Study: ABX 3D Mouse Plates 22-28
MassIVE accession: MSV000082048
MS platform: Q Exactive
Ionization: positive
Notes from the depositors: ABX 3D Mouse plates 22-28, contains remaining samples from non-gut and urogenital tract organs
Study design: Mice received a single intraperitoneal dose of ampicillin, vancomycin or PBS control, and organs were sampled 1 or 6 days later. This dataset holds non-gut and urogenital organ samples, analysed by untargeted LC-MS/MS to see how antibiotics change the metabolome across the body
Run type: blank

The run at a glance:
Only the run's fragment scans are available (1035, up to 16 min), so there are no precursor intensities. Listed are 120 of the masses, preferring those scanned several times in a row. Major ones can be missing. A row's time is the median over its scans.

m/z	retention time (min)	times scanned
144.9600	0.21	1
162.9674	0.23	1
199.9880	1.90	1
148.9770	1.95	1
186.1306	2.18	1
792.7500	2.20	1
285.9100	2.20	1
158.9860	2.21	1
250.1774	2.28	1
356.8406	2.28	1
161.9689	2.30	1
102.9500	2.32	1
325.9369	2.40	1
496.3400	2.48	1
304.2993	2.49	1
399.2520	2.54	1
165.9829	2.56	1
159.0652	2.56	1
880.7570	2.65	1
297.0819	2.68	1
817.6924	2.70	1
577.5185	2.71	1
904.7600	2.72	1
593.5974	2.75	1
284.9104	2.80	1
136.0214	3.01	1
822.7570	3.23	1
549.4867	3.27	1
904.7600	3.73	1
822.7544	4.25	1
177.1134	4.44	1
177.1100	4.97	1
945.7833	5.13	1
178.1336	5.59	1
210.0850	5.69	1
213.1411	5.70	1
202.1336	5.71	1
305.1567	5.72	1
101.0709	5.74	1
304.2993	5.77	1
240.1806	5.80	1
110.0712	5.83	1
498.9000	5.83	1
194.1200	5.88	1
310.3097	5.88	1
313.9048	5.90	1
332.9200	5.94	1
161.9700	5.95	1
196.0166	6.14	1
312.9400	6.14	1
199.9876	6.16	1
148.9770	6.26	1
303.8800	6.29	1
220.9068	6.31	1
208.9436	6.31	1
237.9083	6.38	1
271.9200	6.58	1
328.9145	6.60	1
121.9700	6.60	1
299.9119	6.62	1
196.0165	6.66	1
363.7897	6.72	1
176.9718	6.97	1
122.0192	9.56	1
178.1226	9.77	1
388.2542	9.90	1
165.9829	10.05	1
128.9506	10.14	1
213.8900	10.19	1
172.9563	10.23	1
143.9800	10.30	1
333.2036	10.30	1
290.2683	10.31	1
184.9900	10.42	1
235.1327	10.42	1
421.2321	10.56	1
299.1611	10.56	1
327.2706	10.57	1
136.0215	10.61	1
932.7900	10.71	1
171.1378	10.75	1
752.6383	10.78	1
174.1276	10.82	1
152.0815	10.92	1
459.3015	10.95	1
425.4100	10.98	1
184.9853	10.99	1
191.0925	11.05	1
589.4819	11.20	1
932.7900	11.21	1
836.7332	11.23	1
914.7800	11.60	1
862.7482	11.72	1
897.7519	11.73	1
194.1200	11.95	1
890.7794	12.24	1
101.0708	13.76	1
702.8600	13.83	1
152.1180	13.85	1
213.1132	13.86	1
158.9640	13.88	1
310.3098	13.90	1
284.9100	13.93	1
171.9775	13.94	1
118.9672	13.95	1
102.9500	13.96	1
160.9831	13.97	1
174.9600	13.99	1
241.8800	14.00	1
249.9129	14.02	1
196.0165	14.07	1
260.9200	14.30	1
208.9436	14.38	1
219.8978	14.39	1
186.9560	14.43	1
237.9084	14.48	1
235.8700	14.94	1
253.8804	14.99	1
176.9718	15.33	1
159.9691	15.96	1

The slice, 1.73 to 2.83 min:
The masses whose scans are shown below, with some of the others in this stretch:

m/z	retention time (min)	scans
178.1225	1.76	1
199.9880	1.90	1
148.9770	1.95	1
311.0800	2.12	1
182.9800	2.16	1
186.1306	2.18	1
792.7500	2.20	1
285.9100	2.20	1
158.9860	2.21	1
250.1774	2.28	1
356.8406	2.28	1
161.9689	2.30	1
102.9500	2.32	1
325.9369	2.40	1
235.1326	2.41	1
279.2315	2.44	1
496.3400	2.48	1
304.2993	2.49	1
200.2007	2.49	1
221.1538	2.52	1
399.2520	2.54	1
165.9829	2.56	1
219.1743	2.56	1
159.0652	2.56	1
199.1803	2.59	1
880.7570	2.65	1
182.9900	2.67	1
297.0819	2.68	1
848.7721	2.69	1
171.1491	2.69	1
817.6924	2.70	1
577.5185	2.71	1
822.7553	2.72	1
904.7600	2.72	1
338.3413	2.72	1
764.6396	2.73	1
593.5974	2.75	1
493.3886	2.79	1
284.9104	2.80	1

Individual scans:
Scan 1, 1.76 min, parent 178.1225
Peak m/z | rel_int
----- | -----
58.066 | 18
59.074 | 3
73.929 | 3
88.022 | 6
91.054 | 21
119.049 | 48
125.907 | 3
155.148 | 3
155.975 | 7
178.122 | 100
Ion formula C11H16NO+; adduct and structure open. Estimated probability 1.00.
Structure candidates for C11H16NO [M]+, most likely first:
  (3-formylphenyl)methyl-trimethylazanium, C[N+](C)(C)Cc1cccc(C=O)c1: 18%
  (2-formylphenyl)methyl-trimethylazanium, C[N+](C)(C)Cc1ccccc1C=O: 18%
  trimethyl(phenacyl)azanium, C[N+](C)(C)CC(=O)c1ccccc1: 16%
  (4-formylphenyl)methyl-trimethylazanium, C[N+](C)(C)Cc1ccc(C=O)cc1: 4%
  not listed: 44%
Peak formulas, by exact mass:
  178.122 = C11H16NO+ precursor
  119.049 = C8H7O+ loss of C3H9N
  91.054 = C7H7+ loss of C4H9NO
  58.066 = C3H8N+

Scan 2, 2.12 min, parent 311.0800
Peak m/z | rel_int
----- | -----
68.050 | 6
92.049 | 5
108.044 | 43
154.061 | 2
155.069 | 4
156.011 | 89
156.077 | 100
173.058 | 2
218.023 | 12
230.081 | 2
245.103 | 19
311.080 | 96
[M+H]+ of Sulfadimethoxine (C12H14N4O4S); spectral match. COc1cc(NS(=O)(=O)c2ccc(N)cc2)nc(OC)n1. Belongs to Benzenoids / Benzene and substituted derivatives.
Peak formulas, by exact mass:
  311.080 = C12H15N4O4S+ precursor
  245.103 = C12H13N4O2+ loss of H2O2S
  218.023 = C6H8N3O4S+ (*S(=O)(=O)Nc1cc(OC)nc(OC)n1)
  156.077 = C6H10N3O2+ (*Nc1cc(OC)nc(OC)n1)
  156.011 = C6H6NO2S+ (*S(=O)(=O)c1ccc(N)cc1)
  154.061 = C6H8N3O2+ (*Nc1cc(OC)nc(OC)n1)
  108.044 = C6H6NO+
  92.049 = C6H6N+ (*c1ccc(N)cc1)

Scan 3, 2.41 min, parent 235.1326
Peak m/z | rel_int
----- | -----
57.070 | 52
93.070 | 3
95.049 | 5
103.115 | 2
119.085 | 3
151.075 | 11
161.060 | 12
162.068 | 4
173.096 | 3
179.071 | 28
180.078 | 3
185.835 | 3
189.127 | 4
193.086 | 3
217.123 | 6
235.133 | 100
Ion formula C14H19O3+; adduct and structure open. Estimated probability 1.00.
Peak formulas, by exact mass:
  235.133 = C14H19O3+ precursor
  217.123 = C14H17O2+ loss of H2O
  193.086 = C11H13O3+ loss of C3H6
  189.127 = C13H17O+ loss of CH2O2
  179.071 = C10H11O3+ loss of C4H8
  173.096 = C12H13O+ loss of C2H6O2
  161.060 = C10H9O2+ loss of C4H10O
  151.075 = C9H11O2+ loss of C5H8O
  119.085 = C9H11+
  95.049 = C6H7O+
  93.070 = C7H9+
  57.070 = C4H9+

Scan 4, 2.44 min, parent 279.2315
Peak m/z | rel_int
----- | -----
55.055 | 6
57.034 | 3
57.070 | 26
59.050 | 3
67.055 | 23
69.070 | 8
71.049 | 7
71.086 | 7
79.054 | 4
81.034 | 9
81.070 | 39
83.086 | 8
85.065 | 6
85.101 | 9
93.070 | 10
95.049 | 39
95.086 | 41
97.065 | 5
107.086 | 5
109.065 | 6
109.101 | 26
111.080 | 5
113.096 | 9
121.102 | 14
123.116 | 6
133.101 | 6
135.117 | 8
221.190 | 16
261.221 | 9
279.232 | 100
Ion formula C18H31O2+; adduct and structure open. Estimated probability 0.99.
Peak formulas, by exact mass:
  279.232 = C18H31O2+ precursor
  261.221 = C18H29O+ loss of H2O
  221.190 = C15H25O+ loss of C3H6O
  135.117 = C10H15+
  133.101 = C10H13+
  123.116 = C9H15+
  121.102 = C9H13+
  113.096 = C7H13O+
  111.080 = C7H11O+
  109.101 = C8H13+
  109.065 = C7H9O+
  107.086 = C8H11+
  97.065 = C6H9O+
  95.086 = C7H11+
  95.049 = C6H7O+
  93.070 = C7H9+
  85.101 = C6H13+
  85.065 = C5H9O+
  83.086 = C6H11+
  81.070 = C6H9+
  81.034 = C5H5O+
  79.054 = C6H7+
  71.086 = C5H11+
  71.049 = C4H7O+
  69.070 = C5H9+
  67.055 = C5H7+
  57.070 = C4H9+
  57.034 = C3H5O+
  55.055 = C4H7+

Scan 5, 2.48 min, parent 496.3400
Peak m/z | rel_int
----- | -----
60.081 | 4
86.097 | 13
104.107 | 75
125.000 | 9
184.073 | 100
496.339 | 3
Lipid: LPC 16:0 (C24H50NO7P, [M+H]+).
Peak formulas, by exact mass:
  496.339 = C24H51NO7P+ precursor
  184.073 = C5H15NO4P+
  125.000 = C2H6O4P+
  104.107 = C5H14NO+
  86.097 = C5H12N+

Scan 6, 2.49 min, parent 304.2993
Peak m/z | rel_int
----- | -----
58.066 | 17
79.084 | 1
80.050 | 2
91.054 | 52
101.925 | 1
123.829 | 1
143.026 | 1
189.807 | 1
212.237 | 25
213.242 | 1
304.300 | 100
Benzododecinium, CCCCCCCCCCCC[N+](C)(C)Cc1ccccc1 or a close isomer (C21H38N, [M]+). Estimated probability 0.95. Likely class: Benzene and substituted derivatives.
Structure candidates for C21H38N [M]+, most likely first:
  Benzododecinium, CCCCCCCCCCCC[N+](C)(C)Cc1ccccc1: 48%
  not listed: 52%
Peak formulas, by exact mass:
  304.300 = C21H38N+ precursor
  212.237 = C14H30N+ loss of C7H8
  91.054 = C7H7+
  80.050 = C5H6N+
  58.066 = C3H8N+

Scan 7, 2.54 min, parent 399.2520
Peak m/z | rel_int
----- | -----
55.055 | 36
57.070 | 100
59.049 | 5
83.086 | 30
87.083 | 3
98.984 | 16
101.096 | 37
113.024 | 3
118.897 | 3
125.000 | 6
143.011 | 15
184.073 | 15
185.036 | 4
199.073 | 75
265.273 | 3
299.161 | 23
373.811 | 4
Tri(butoxyethyl)phosphate, CCCCOCCOP(=O)(OCCOCCCC)OCCOCCCC or a close isomer (C18H39O7P, [M+H]+). Estimated probability 0.96. Likely class: Organic phosphoric acids and derivatives.
Structure candidates for C18H39O7P [M+H]+, most likely first:
  Tri(butoxyethyl)phosphate, CCCCOCCOP(=O)(OCCOCCCC)OCCOCCCC: 48%
  not listed: 52%
Peak formulas, by exact mass:
  299.161 = C12H28O6P+
  199.073 = C6H16O5P+
  185.036 = C8H10O3P+
  143.011 = C2H8O5P+
  125.000 = C2H6O4P+
  101.096 = C6H13O+
  98.984 = H4O4P+
  83.086 = C6H11+
  59.049 = C3H7O+
  57.070 = C4H9+
  55.055 = C4H7+

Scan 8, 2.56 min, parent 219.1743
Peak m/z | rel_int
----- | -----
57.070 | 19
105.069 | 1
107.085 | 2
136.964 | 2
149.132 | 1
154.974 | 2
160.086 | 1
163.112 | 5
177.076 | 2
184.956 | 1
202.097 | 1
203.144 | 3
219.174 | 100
Likely formula C15H22O ([M+H]+, ion C15H23O+). Estimated probability 0.94.
Structure candidates for C15H22O [M+H]+, most likely first:
  3,5-Di-tert-butylbenzaldehyde, CC(C)(C)c1cc(C=O)cc(C(C)(C)C)c1: 13%
  not listed: 87%
Peak formulas, by exact mass:
  219.174 = C15H23O+ precursor
  203.144 = C14H19O+ loss of CH4
  163.112 = C11H15O+ loss of C4H8
  149.132 = C11H17+ loss of C4H6O
  107.085 = C8H11+
  105.069 = C8H9+
  57.070 = C4H9+

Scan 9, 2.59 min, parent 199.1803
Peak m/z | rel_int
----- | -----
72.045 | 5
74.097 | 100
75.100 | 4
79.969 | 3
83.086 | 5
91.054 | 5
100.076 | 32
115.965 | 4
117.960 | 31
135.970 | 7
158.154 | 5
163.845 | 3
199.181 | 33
Likely formula C11H22N2O ([M+H]+, ion C11H23N2O+). Estimated probability 0.95. Likely class: Organic carbonic acids and derivatives.
Structure candidates for C11H22N2O [M+H]+, most likely first:
  3-cyclohexyl-1,1-diethylurea, CCN(CC)C(=O)NC1CCCCC1: 21%
  not listed: 79%
Peak formulas, by exact mass:
  199.181 = C11H23N2O+ precursor
  158.154 = C9H20NO+ loss of C2H3N
  100.076 = C5H10NO+ loss of C6H13N
  91.054 = C7H7+
  83.086 = C6H11+
  74.097 = C4H12N+
  72.045 = C3H6NO+

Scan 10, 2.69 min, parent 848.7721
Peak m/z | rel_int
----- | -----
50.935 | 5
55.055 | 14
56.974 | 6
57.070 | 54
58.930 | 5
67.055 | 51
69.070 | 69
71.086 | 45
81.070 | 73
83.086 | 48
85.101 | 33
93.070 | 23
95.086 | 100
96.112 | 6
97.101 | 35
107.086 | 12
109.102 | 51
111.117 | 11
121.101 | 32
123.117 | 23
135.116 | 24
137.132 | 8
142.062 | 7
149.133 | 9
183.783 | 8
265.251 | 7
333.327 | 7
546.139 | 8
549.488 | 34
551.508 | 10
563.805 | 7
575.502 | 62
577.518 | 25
triacylglycerol; TG 50:2; C53H98O6; [M+NH4]+.
Peak formulas, by exact mass:
  577.518 = C37H69O4+
  575.502 = C37H67O4+
  549.488 = C35H65O4+
  265.251 = C18H33O+
  149.133 = C11H17+
  137.132 = C10H17+
  135.116 = C10H15+
  123.117 = C9H15+
  121.101 = C9H13+
  111.117 = C8H15+
  109.102 = C8H13+
  107.086 = C8H11+
  97.101 = C7H13+
  95.086 = C7H11+
  93.070 = C7H9+
  85.101 = C6H13+
  83.086 = C6H11+
  81.070 = C6H9+
  71.086 = C5H11+
  69.070 = C5H9+
  67.055 = C5H7+
  57.070 = C4H9+
  55.055 = C4H7+

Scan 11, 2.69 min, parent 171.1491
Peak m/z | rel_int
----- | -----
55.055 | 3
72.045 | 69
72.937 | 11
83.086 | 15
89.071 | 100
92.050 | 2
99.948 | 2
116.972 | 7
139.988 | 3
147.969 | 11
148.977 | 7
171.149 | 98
Likely formula C9H18N2O ([M+H]+, ion C9H19N2O+). Estimated probability 0.99.
Structure candidates for C9H18N2O [M+H]+, most likely first:
  3-Cyclohexyl-1,1-dimethylurea, CN(C)C(=O)NC1CCCCC1: 35%
  not listed: 65%
Peak formulas, by exact mass:
  171.149 = C9H19N2O+ precursor
  89.071 = C3H9N2O+ loss of C6H10
  83.086 = C6H11+ loss of C3H8N2O
  72.045 = C3H6NO+ loss of C6H13N

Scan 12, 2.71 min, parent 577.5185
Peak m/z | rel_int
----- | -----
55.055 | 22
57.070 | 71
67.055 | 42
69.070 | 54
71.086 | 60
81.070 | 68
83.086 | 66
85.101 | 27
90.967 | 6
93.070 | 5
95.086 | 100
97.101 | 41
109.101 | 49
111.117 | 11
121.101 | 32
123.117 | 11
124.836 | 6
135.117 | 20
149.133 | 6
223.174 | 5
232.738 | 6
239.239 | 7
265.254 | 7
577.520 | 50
Ion formula C37H69O4+; adduct and structure open. Estimated probability 1.00. Likely class: Glycerolipids.
Peak formulas, by exact mass:
  577.520 = C37H69O4+ precursor
  149.133 = C11H17+
  135.117 = C10H15+
  123.117 = C9H15+
  121.101 = C9H13+
  111.117 = C8H15+
  109.101 = C8H13+
  97.101 = C7H13+
  95.086 = C7H11+
  93.070 = C7H9+
  85.101 = C6H13+
  83.086 = C6H11+
  81.070 = C6H9+
  71.086 = C5H11+
  69.070 = C5H9+
  67.055 = C5H7+
  57.070 = C4H9+
  55.055 = C4H7+

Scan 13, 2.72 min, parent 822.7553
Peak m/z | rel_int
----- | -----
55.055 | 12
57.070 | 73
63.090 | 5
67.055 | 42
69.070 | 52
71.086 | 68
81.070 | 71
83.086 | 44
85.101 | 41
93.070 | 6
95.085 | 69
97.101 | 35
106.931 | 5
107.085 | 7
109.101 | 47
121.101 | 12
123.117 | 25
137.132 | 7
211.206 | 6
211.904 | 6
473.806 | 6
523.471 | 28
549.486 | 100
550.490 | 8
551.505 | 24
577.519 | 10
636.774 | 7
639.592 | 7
Level 3: TG 48:1 | C51H96O6 | [M+NH4]+.
Peak formulas, by exact mass:
  639.592 = C40H79O5+
  577.519 = C37H69O4+
  551.505 = C35H67O4+
  549.486 = C35H65O4+
  523.471 = C33H63O4+
  211.206 = C14H27O+
  137.132 = C10H17+
  123.117 = C9H15+
  121.101 = C9H13+
  109.101 = C8H13+
  107.085 = C8H11+
  97.101 = C7H13+
  95.085 = C7H11+
  93.070 = C7H9+
  85.101 = C6H13+
  83.086 = C6H11+
  81.070 = C6H9+
  71.086 = C5H11+
  69.070 = C5H9+
  67.055 = C5H7+
  57.070 = C4H9+
  55.055 = C4H7+

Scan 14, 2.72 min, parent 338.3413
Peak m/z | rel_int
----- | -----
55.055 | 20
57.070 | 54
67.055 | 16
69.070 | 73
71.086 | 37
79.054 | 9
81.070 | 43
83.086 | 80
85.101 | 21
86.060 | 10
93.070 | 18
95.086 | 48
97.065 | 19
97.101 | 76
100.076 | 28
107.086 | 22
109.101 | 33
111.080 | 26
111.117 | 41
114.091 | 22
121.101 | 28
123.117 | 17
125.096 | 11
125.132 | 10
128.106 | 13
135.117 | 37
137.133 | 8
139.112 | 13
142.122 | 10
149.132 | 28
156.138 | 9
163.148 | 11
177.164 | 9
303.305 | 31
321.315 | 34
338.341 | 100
FA 22:1 amide, C22H43NO, [M+H]+ (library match). Belongs to fatty acid amide.
Peak formulas, by exact mass:
  338.341 = C22H44NO+ precursor
  321.315 = C22H41O+ loss of NH3
  303.305 = C22H39+ loss of H2O + NH3
  177.164 = C13H21+
  163.148 = C12H19+
  156.138 = C9H18NO+
  149.132 = C11H17+
  142.122 = C8H16NO+
  139.112 = C9H15O+
  137.133 = C10H17+
  135.117 = C10H15+
  128.106 = C7H14NO+
  125.132 = C9H17+
  125.096 = C8H13O+
  123.117 = C9H15+
  121.101 = C9H13+
  114.091 = C6H12NO+
  111.117 = C8H15+
  111.080 = C7H11O+
  109.101 = C8H13+
  107.086 = C8H11+
  100.076 = C5H10NO+
  97.101 = C7H13+
  97.065 = C6H9O+
  95.086 = C7H11+
  93.070 = C7H9+
  86.060 = C4H8NO+
  85.101 = C6H13+
  83.086 = C6H11+
  81.070 = C6H9+
  79.054 = C6H7+
  71.086 = C5H11+
  69.070 = C5H9+
  67.055 = C5H7+
  57.070 = C4H9+
  55.055 = C4H7+

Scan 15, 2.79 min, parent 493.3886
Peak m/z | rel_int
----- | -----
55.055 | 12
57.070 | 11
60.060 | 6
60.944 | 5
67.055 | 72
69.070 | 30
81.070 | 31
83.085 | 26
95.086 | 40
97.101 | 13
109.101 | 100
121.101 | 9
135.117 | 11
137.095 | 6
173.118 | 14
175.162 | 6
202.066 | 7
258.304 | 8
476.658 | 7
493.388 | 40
Ion formula C30H53O5+; adduct and structure open. Estimated probability 0.92.
Peak formulas, by exact mass:
  493.388 = C30H53O5+ precursor
  173.118 = C9H17O3+
  137.095 = C9H13O+
  135.117 = C10H15+
  121.101 = C9H13+
  109.101 = C8H13+
  97.101 = C7H13+
  95.086 = C7H11+
  83.085 = C6H11+
  81.070 = C6H9+
  69.070 = C5H9+
  67.055 = C5H7+
  57.070 = C4H9+
  55.055 = C4H7+

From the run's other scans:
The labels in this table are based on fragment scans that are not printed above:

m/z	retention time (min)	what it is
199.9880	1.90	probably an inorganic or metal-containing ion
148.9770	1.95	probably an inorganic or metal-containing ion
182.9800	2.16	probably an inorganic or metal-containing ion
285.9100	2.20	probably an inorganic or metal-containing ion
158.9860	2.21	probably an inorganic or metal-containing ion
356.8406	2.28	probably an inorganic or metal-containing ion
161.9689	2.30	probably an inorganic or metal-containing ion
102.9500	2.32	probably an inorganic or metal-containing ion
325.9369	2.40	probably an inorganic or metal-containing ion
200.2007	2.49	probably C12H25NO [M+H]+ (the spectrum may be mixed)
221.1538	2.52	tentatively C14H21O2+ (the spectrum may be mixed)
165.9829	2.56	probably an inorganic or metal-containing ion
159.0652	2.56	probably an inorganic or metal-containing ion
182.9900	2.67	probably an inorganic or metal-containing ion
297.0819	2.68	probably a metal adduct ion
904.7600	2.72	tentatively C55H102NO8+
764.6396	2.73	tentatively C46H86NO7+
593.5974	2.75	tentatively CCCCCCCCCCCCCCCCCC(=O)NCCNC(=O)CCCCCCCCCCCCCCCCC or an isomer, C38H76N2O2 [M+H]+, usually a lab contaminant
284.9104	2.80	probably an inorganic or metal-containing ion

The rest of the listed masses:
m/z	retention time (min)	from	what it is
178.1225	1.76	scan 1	C11H16NO+
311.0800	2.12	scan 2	putatively Sulfadimethoxine, C12H14N4O4S [M+H]+, often an added standard
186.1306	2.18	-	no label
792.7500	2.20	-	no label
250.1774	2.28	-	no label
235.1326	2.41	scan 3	C14H19O3+
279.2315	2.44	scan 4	C18H31O2+
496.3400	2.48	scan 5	LPC 16:0, C24H50NO7P [M+H]+
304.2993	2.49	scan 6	Benzododecinium or an isomer, C21H38N [M]+, usually a lab contaminant
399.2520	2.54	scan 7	Tri(butoxyethyl)phosphate or an isomer, C18H39O7P [M+H]+, usually a lab contaminant
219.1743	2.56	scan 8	probably C15H22O [M+H]+
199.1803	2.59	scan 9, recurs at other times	probably C11H22N2O [M+H]+ (perhaps background, or a peak's tail)
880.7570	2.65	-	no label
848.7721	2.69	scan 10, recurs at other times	TG 50:2, C53H98O6 [M+NH4]+ (perhaps background, or a peak's tail)
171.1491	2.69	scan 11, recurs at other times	probably C9H18N2O [M+H]+ (perhaps background, or a peak's tail)
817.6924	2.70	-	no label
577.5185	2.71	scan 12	C37H69O4+
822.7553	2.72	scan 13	TG 48:1, C51H96O6 [M+NH4]+
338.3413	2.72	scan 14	putatively FA 22:1 amide, C22H43NO [M+H]+, usually a lab contaminant
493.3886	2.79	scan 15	C30H53O5+